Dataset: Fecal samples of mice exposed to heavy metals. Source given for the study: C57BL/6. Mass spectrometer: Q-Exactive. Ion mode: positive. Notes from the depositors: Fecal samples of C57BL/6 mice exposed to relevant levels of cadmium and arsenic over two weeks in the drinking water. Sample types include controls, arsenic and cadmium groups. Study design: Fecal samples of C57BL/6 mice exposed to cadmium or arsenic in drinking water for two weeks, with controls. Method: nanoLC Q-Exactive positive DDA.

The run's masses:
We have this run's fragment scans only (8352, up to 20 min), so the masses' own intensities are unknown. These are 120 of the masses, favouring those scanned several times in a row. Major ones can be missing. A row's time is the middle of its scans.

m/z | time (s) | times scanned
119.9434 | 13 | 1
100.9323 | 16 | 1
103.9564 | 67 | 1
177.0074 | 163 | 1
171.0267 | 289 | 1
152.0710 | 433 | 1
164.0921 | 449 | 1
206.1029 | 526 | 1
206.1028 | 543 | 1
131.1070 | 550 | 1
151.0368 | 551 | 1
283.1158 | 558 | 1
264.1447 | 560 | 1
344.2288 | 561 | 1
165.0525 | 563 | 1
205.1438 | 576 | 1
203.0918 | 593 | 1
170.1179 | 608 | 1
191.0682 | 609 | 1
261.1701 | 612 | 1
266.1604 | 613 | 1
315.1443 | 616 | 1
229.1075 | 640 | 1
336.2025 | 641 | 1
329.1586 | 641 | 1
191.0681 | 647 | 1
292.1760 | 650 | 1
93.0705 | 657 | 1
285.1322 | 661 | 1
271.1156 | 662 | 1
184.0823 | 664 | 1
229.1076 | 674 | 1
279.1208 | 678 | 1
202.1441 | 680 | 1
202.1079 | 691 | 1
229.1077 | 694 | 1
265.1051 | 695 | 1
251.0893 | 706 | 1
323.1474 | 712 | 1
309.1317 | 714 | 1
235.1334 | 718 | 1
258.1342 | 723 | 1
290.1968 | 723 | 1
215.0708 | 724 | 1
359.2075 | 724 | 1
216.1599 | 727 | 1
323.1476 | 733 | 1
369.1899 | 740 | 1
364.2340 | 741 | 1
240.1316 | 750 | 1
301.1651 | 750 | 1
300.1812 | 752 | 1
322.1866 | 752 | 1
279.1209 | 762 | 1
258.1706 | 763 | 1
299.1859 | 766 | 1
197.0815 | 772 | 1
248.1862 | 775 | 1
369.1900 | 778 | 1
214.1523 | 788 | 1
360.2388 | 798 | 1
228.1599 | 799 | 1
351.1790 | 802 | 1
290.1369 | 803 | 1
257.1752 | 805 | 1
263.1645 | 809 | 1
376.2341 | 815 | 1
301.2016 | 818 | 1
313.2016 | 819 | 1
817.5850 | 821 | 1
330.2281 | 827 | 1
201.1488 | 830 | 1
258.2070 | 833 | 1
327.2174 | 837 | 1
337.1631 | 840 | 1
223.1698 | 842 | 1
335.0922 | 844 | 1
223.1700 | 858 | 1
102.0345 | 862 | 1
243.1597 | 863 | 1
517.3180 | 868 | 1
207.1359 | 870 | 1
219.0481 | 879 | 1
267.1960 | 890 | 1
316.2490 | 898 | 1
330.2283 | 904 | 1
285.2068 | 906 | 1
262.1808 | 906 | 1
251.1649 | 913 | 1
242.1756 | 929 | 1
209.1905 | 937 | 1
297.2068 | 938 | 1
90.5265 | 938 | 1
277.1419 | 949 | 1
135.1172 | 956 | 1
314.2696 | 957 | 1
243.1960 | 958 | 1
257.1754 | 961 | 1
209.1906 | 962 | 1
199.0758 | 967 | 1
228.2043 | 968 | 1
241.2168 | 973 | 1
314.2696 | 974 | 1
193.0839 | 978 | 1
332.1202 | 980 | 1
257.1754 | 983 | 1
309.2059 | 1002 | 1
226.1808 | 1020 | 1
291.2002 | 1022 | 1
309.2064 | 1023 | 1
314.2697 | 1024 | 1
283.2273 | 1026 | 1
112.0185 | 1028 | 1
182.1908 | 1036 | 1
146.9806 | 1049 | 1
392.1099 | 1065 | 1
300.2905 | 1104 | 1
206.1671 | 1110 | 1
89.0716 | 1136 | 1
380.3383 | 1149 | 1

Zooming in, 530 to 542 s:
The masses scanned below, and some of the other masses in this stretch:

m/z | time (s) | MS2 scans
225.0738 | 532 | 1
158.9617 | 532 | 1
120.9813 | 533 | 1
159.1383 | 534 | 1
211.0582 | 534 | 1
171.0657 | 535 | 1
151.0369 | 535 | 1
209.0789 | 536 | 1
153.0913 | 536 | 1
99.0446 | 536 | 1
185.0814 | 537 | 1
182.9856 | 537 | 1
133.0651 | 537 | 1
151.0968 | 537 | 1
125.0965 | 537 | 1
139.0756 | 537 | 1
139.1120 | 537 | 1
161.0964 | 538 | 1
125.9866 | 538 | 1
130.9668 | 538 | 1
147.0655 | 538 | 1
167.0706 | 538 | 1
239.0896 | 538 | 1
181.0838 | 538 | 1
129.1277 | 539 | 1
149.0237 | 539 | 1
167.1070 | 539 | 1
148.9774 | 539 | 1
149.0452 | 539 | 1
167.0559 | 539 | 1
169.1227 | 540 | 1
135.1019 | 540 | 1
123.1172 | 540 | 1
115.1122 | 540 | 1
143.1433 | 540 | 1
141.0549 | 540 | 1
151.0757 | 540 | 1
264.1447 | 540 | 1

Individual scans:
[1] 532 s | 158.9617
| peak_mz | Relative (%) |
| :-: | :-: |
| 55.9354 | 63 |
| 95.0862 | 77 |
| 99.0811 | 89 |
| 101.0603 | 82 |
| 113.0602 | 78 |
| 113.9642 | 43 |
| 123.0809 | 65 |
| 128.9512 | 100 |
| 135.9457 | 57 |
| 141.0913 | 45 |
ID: Reads as salt cluster ion. This scan alone may not settle the call.

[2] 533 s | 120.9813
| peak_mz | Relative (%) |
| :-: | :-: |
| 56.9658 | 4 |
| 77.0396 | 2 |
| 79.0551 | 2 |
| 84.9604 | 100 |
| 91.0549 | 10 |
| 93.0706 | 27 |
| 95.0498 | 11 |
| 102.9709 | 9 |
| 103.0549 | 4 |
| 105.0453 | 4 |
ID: Reads as inorganic or metal-containing ion.

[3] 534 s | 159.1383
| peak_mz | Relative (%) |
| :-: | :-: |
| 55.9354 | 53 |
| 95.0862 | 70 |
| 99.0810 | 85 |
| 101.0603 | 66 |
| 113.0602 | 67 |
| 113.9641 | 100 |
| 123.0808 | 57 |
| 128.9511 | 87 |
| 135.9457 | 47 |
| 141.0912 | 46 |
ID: C9H19O2+; most likely C9H18O2 as [M+H]+. No structure assigned. Much of the strong signal is not assigned to this ion.

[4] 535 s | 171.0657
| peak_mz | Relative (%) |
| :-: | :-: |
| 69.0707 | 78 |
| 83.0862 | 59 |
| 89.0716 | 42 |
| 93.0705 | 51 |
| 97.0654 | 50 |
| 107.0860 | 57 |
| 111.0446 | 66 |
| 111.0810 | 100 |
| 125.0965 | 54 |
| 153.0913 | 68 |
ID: C8H11O4+; most likely C8H10O4 as [M+H]+. No structure assigned.
Annotated peaks:
- 111.0446 C6H7O2+ (C2H4O2 lost)
- 97.0654 C6H9O+ (C2H2O3 lost)
- 93.0705 C7H9+ (CH2O4 lost)
- 83.0862 C6H11+ (C2O4 lost)
- 69.0707 C5H9+

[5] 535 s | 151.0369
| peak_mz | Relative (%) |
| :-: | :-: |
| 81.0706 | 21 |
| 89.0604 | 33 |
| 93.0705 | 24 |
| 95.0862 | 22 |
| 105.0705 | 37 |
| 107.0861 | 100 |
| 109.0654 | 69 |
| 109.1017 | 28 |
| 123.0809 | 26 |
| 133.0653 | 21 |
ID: Best ion formula, uncertain: C8H7O3+. Much of the strong signal is not assigned to this ion.

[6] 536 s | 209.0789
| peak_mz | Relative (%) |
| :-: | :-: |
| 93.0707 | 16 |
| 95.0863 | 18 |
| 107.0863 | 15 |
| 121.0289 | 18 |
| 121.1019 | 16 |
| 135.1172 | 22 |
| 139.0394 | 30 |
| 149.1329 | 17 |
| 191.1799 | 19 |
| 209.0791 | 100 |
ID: Fragments with one fitting formula: 107.0863 C8H11+, 95.0863 C7H11+, 93.0707 C7H9+. Formula: undetermined. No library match.

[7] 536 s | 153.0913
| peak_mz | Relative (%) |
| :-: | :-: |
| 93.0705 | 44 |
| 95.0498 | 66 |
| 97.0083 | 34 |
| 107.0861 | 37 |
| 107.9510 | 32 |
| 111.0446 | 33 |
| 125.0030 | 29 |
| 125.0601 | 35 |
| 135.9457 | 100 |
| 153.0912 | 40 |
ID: The ion is C9H13O2+.
Annotated peaks:
- 153.0912 C9H13O2+ (precursor)
- 125.0601 C7H9O2+ (C2H4 lost)
- 111.0446 C6H7O2+ (C3H6 lost)
- 107.0861 C8H11+ (CH2O2 lost)
- 95.0498 C6H7O+ (C3H6O lost)
- 93.0705 C7H9+ (C2H4O2 lost)

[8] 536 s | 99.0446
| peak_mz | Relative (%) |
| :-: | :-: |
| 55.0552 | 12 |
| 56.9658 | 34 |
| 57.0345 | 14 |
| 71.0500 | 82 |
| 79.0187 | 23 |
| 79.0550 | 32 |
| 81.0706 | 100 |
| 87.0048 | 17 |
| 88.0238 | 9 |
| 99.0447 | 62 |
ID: Best ion formula, uncertain: C5H7O2+.

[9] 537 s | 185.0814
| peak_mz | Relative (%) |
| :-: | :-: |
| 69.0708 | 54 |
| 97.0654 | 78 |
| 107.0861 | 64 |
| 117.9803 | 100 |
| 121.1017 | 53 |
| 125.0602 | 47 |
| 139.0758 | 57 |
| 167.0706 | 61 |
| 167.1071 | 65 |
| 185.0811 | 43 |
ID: The ion is C9H13O4+.
Annotated peaks:
- 185.0811 C9H13O4+ (precursor)
- 167.0706 C9H11O3+ (H2O lost)
- 139.0758 C8H11O2+ (CH2O2 lost)
- 125.0602 C7H9O2+ (C2H4O2 lost)
- 107.0861 C8H11+ (CH2O4 lost)
- 97.0654 C6H9O+ (C3H4O3 lost)
- 69.0708 C5H9+

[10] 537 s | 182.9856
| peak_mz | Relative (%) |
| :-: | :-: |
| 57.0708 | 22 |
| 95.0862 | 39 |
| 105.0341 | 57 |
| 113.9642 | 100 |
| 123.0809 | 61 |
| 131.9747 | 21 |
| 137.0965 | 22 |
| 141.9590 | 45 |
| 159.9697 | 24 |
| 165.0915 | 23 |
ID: Reads as inorganic or metal-containing ion. This scan alone may not settle the call.

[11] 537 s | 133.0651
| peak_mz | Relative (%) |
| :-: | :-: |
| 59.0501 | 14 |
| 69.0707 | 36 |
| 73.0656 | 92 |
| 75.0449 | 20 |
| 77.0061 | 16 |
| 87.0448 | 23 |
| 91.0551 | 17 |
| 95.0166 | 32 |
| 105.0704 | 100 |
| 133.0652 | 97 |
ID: The ion is C9H9O+.

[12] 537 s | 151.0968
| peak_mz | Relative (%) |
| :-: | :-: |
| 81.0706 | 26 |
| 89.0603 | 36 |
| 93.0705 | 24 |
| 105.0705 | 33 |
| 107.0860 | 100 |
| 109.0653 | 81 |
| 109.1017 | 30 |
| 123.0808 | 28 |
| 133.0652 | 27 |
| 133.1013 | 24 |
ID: C6H15O4+; most likely C6H14O4 as [M+H]+. No structure assigned. Much of the strong signal is not assigned to this ion.

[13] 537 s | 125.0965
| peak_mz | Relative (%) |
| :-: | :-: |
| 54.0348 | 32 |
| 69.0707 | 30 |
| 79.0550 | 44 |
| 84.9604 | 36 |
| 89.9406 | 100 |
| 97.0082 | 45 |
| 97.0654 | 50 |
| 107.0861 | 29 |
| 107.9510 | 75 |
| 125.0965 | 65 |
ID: Best ion formula, uncertain: C8H13O+.

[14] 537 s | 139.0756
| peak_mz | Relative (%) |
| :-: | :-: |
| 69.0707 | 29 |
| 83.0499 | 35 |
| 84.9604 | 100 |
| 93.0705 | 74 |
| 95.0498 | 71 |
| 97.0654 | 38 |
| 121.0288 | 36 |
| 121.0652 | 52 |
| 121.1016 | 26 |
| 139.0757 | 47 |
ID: The ion is C8H11O2+.
Annotated peaks:
- 139.0757 C8H11O2+ (precursor)
- 121.0652 C8H9O+ (H2O lost)
- 97.0654 C6H9O+ (C2H2O lost)
- 95.0498 C6H7O+ (C2H4O lost)
- 93.0705 C7H9+ (CH2O2 lost)
- 83.0499 C5H7O+ (C3H4O lost)
- 69.0707 C5H9+ (C3H2O2 lost)

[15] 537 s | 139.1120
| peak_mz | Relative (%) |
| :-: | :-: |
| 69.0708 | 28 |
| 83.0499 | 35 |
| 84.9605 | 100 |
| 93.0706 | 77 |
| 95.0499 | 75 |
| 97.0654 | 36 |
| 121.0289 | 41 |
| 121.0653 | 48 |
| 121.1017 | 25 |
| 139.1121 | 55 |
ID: The ion is C9H15O+.
Annotated peaks:
- 139.1121 C9H15O+ (precursor)
- 121.1017 C9H13+ (H2O lost)
- 97.0654 C6H9O+ (C3H6 lost)
- 95.0499 C6H7O+ (C3H8 lost)
- 93.0706 C7H9+ (C2H6O lost)
- 83.0499 C5H7O+ (C4H8 lost)
- 69.0708 C5H9+ (C4H6O lost)

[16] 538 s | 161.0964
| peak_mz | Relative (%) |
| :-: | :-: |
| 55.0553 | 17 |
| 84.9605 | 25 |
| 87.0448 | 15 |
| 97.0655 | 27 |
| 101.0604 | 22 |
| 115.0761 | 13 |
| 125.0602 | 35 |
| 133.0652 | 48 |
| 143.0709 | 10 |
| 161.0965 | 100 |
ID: Best ion formula, uncertain: C11H13O+.
Annotated peaks:
- 161.0965 C11H13O+ (precursor)
- 133.0652 C9H9O+ (C2H4 lost)
- 97.0655 C6H9O+ (C5H4 lost)
- 55.0553 C4H7+

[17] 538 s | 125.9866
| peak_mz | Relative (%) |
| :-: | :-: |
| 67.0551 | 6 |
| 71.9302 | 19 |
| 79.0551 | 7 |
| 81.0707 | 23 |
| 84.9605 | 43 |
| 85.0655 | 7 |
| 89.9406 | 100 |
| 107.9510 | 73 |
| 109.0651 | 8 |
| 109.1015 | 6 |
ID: Reads as inorganic or metal-containing ion.

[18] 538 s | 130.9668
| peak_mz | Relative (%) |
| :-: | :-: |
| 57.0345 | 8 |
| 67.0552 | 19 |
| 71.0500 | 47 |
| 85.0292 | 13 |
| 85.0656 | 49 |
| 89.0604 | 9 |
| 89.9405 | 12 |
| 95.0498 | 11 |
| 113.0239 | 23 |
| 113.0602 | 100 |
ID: Formula: undetermined. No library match.

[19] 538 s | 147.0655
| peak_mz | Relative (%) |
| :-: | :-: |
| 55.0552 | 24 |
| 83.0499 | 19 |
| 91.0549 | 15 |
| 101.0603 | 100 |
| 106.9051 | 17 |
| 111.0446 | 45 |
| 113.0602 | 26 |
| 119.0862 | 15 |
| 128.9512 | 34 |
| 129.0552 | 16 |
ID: C6H11O4+; most likely C6H10O4 as [M+H]+. No structure assigned.
Annotated peaks:
- 129.0552 C6H9O3+ (H2O lost)
- 111.0446 C6H7O2+ (2 H2O lost)
- 101.0603 C5H9O2+ (CH2O2 lost)
- 83.0499 C5H7O+ (CH2O2 + H2O lost)
- 55.0552 C4H7+ (C2H4O4 lost)

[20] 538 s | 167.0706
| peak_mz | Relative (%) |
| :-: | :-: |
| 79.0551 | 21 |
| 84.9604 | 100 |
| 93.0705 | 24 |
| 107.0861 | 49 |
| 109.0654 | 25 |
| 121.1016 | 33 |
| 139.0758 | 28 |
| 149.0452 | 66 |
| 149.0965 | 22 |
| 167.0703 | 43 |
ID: C9H11O3+; most likely C9H10O3 as [M+H]+. No structure assigned.

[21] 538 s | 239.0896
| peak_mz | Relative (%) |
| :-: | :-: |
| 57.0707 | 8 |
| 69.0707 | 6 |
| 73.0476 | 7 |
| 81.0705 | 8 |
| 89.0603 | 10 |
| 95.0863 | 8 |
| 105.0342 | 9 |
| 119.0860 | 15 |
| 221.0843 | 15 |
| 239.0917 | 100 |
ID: Best ion formula, uncertain: C10H16NaO5+.
Annotated peaks:
- 239.0917 C10H16NaO5+ (precursor)
- 119.0860 C9H11+
- 105.0342 C7H5O+
- 95.0863 C7H11+
- 89.0603 C4H9O2+
- 81.0705 C6H9+
- 69.0707 C5H9+
- 57.0707 C4H9+

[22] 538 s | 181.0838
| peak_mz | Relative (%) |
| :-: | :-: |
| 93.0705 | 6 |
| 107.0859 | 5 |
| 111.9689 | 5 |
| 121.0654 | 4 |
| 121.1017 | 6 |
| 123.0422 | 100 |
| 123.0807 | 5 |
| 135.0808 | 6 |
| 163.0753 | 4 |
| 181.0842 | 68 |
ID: Best ion formula, uncertain: C8H14NaO3+.
Annotated peaks:
- 181.0842 C8H14NaO3+ (precursor)
- 123.0422 C5H8NaO2+ (C3H6O lost)
- 121.0654 C8H9O+
- 107.0859 C8H11+
- 93.0705 C7H9+
Chance of each structure for C8H14O3 [M+Na]+:
- 1-hydroxypropyl 2-methylbut-2-enoate, CC=C(C)C(=O)OC(O)CC, p=0.27
- 1-hydroxypropyl 3-methylbut-2-enoate, CCC(O)OC(=O)C=C(C)C, p=0.12
- something else, p=0.61

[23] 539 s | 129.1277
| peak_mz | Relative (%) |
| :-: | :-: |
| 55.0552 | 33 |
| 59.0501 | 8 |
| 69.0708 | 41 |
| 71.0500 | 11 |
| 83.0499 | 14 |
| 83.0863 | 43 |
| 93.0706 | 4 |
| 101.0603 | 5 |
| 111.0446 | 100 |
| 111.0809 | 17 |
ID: C8H17O+; most likely C8H16O as [M+H]+. No structure assigned. Much of the strong signal is not assigned to this ion.

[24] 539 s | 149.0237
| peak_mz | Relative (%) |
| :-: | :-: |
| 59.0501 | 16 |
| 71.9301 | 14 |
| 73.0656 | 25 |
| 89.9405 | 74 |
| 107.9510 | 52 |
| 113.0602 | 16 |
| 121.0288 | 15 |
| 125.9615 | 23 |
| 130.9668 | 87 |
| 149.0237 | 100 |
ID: Best ion formula, uncertain: C8H5O3+. Much of the strong signal is not assigned to this ion.

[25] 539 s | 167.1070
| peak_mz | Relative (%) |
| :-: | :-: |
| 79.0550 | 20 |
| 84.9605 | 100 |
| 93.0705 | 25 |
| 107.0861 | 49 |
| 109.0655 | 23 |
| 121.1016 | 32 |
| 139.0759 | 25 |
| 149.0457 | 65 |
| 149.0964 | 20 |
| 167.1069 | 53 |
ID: C10H15O2+; most likely C10H14O2 as [M+H]+. No structure assigned.
Annotated peaks:
- 167.1069 C10H15O2+ (precursor)
- 149.0964 C10H13O+ (H2O lost)
- 139.0759 C8H11O2+ (C2H4 lost)
- 121.1016 C9H13+ (CH2O2 lost)
- 109.0655 C7H9O+ (C3H6O lost)
- 107.0861 C8H11+ (C2H4O2 lost)
- 93.0705 C7H9+ (C3H6O2 lost)
- 79.0550 C6H7+ (C4H8O2 lost)

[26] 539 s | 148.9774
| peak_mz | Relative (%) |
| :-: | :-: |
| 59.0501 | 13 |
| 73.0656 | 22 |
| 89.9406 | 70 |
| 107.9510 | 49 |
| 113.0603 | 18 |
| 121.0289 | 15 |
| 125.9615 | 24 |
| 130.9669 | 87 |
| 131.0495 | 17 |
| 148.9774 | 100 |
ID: Reads as iron adduct ion (FeC2H7NO3+).

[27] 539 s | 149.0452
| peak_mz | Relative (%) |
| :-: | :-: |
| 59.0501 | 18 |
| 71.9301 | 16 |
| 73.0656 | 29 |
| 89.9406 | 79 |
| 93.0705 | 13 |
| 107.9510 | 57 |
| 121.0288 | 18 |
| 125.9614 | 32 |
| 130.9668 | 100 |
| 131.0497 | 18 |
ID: Fragments with one fitting formula: 73.0656 C4H9O+, 59.0501 C3H7O+. Formula: undetermined. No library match.

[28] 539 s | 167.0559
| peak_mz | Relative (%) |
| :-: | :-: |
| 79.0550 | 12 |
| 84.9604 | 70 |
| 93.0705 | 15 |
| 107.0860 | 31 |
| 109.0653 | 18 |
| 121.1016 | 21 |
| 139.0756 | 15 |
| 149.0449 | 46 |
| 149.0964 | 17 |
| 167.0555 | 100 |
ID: Neutral losses: H2O to 149.0449. Formula: undetermined. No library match.

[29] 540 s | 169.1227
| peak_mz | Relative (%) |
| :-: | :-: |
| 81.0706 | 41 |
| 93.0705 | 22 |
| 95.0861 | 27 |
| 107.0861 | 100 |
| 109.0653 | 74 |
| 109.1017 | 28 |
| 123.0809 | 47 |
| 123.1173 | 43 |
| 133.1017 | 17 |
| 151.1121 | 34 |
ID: The ion is C10H17O2+.
Annotated peaks:
- 151.1121 C10H15O+ (H2O lost)
- 133.1017 C10H13+ (2 H2O lost)
- 123.1173 C9H15+ (CH2O2 lost)
- 109.1017 C8H13+ (C2H4O2 lost)
- 109.0653 C7H9O+ (C3H8O lost)
- 107.0861 C8H11+ (C2H6O2 lost)
- 95.0861 C7H11+ (C3H6O2 lost)
- 93.0705 C7H9+ (C3H8O2 lost)
- 81.0706 C6H9+ (C4H8O2 lost)

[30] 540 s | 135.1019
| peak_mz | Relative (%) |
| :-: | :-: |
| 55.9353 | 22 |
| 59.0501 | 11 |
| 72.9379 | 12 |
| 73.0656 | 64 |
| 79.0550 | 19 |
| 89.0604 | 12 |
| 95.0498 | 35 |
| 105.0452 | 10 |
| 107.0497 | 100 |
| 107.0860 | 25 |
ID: C6H15O3+; most likely C6H14O3 as [M+H]+. No structure assigned. Much of the strong signal is not assigned to this ion.

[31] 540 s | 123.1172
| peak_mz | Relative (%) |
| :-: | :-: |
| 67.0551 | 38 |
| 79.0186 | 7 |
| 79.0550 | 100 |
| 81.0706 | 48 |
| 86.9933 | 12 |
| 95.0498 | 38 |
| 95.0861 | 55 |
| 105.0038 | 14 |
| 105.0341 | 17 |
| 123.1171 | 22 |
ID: The ion is C9H15+.
Annotated peaks:
- 123.1171 C9H15+ (precursor)
- 95.0861 C7H11+ (C2H4 lost)
- 81.0706 C6H9+ (C3H6 lost)
- 79.0550 C6H7+ (C3H8 lost)
- 67.0551 C5H7+ (C4H8 lost)

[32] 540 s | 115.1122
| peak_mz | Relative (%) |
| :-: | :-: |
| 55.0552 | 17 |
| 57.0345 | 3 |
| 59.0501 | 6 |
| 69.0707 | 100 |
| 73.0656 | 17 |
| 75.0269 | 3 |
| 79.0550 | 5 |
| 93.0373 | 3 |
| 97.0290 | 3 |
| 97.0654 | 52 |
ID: C7H15O+; most likely C7H14O as [M+H]+. No structure assigned. Likely class: Organooxygen compounds.
Annotated peaks:
- 73.0656 C4H9O+ (C3H6 lost)
- 69.0707 C5H9+ (C2H6O lost)
- 59.0501 C3H7O+ (C4H8 lost)
- 55.0552 C4H7+ (C3H8O lost)

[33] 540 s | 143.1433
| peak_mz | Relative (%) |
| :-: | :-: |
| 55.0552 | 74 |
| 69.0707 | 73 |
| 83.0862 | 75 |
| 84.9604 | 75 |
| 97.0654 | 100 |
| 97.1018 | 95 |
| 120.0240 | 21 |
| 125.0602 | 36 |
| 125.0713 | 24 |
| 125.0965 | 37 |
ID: C9H19O+; most likely C9H18O as [M+H]+. No structure assigned.
Annotated peaks:
- 97.1018 C7H13+ (C2H6O lost)
- 83.0862 C6H11+ (C3H8O lost)
- 69.0707 C5H9+ (C4H10O lost)
- 55.0552 C4H7+ (C5H12O lost)

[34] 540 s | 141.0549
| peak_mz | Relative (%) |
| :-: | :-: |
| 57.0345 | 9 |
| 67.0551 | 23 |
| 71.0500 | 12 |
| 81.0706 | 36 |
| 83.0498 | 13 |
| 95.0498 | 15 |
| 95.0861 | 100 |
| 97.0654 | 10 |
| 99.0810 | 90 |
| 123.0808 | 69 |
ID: The ion is C7H9O3+. Much of the strong signal is not assigned to this ion.

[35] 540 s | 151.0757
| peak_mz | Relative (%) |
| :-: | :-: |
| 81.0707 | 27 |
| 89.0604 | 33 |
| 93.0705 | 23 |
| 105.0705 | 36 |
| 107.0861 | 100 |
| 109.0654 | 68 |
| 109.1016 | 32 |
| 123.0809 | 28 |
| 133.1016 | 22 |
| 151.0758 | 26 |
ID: The ion is C9H11O2+.
Annotated peaks:
- 151.0758 C9H11O2+ (precursor)
- 109.0654 C7H9O+ (C2H2O lost)
- 107.0861 C8H11+ (CO2 lost)
- 105.0705 C8H9+ (CH2O2 lost)
- 93.0705 C7H9+ (C2H2O2 lost)
- 81.0707 C6H9+ (C3H2O2 lost)

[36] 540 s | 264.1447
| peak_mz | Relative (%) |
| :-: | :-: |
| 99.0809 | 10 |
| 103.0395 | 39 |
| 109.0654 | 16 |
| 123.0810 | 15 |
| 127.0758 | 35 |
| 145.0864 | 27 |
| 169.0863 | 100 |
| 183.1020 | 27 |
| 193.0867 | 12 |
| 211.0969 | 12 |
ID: C11H22NO6+; most likely C11H18O6 as [M+NH4]+. No structure assigned.
Annotated peaks:
- 211.0969 C11H15O4+ (2 H2O + NH3 lost)
- 193.0867 C11H13O3+
- 183.1020 C10H15O3+
- 169.0863 C9H13O3+
- 145.0864 C7H13O3+
- 127.0758 C7H11O2+
- 109.0654 C7H9O+
- 103.0395 C4H7O3+
- 99.0809 C6H11O+

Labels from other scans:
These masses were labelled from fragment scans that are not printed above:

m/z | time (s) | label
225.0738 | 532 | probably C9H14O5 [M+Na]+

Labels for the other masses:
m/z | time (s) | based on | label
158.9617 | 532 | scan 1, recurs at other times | probably a salt cluster ion (perhaps background, or a peak's tail)
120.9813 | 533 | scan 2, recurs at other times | probably an inorganic or metal-containing ion (perhaps background, or a peak's tail)
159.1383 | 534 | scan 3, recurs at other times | probably C9H18O2 [M+H]+ (the spectrum may be mixed) (perhaps background, or a peak's tail)
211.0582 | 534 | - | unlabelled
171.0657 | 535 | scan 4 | probably C8H10O4 [M+H]+
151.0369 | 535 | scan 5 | tentatively C8H7O3+ (the spectrum may be mixed)
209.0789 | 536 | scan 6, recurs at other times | unlabelled (perhaps background, or a peak's tail)
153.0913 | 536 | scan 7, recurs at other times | C9H13O2+ (perhaps background, or a peak's tail)
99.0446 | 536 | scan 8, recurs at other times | tentatively C5H7O2+ (perhaps background, or a peak's tail)
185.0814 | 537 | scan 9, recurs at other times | C9H13O4+ (perhaps background, or a peak's tail)
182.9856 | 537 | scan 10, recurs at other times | probably an inorganic or metal-containing ion (perhaps background, or a peak's tail)
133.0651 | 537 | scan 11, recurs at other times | probably C9H9O+ (perhaps background, or a peak's tail)
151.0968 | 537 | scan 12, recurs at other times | probably C6H14O4 [M+H]+ (the spectrum may be mixed) (perhaps background, or a peak's tail)
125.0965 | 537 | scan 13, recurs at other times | tentatively C8H13O+ (perhaps background, or a peak's tail)
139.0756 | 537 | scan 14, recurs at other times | C8H11O2+ (perhaps background, or a peak's tail)
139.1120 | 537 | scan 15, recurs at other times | C9H15O+ (perhaps background, or a peak's tail)
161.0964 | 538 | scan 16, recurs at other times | tentatively C11H13O+ (perhaps background, or a peak's tail)
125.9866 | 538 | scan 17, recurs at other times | probably an inorganic or metal-containing ion (perhaps background, or a peak's tail)
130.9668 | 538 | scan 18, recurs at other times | unlabelled (perhaps background, or a peak's tail)
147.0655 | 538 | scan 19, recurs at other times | probably C6H10O4 [M+H]+ (perhaps background, or a peak's tail)
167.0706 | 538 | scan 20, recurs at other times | probably C9H10O3 [M+H]+ (perhaps background, or a peak's tail)
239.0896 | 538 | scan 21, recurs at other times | tentatively C10H16NaO5+ (perhaps background, or a peak's tail)
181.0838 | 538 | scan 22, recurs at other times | tentatively C8H14NaO3+ (perhaps background, or a peak's tail)
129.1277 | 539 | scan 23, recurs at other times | probably C8H16O [M+H]+ (the spectrum may be mixed) (perhaps background, or a peak's tail)
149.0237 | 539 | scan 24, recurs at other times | tentatively C8H5O3+ (the spectrum may be mixed) (perhaps background, or a peak's tail)
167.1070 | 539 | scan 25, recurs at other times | probably C10H14O2 [M+H]+ (perhaps background, or a peak's tail)
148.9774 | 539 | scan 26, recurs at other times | probably an iron adduct ion (perhaps background, or a peak's tail)
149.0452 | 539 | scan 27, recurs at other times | unlabelled (perhaps background, or a peak's tail)
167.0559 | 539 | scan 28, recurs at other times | unlabelled (perhaps background, or a peak's tail)
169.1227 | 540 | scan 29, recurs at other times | C10H17O2+ (perhaps background, or a peak's tail)
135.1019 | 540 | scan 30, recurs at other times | probably C6H14O3 [M+H]+ (the spectrum may be mixed) (perhaps background, or a peak's tail)
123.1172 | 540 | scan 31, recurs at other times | C9H15+ (perhaps background, or a peak's tail)
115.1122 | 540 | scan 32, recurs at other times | probably C7H14O [M+H]+ (perhaps background, or a peak's tail)
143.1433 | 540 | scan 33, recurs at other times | probably C9H18O [M+H]+ (perhaps background, or a peak's tail)
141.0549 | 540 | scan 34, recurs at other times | probably C7H9O3+ (the spectrum may be mixed) (perhaps background, or a peak's tail)
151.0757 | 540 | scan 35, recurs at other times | C9H11O2+ (perhaps background, or a peak's tail)
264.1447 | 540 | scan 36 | probably C11H18O6 [M+NH4]+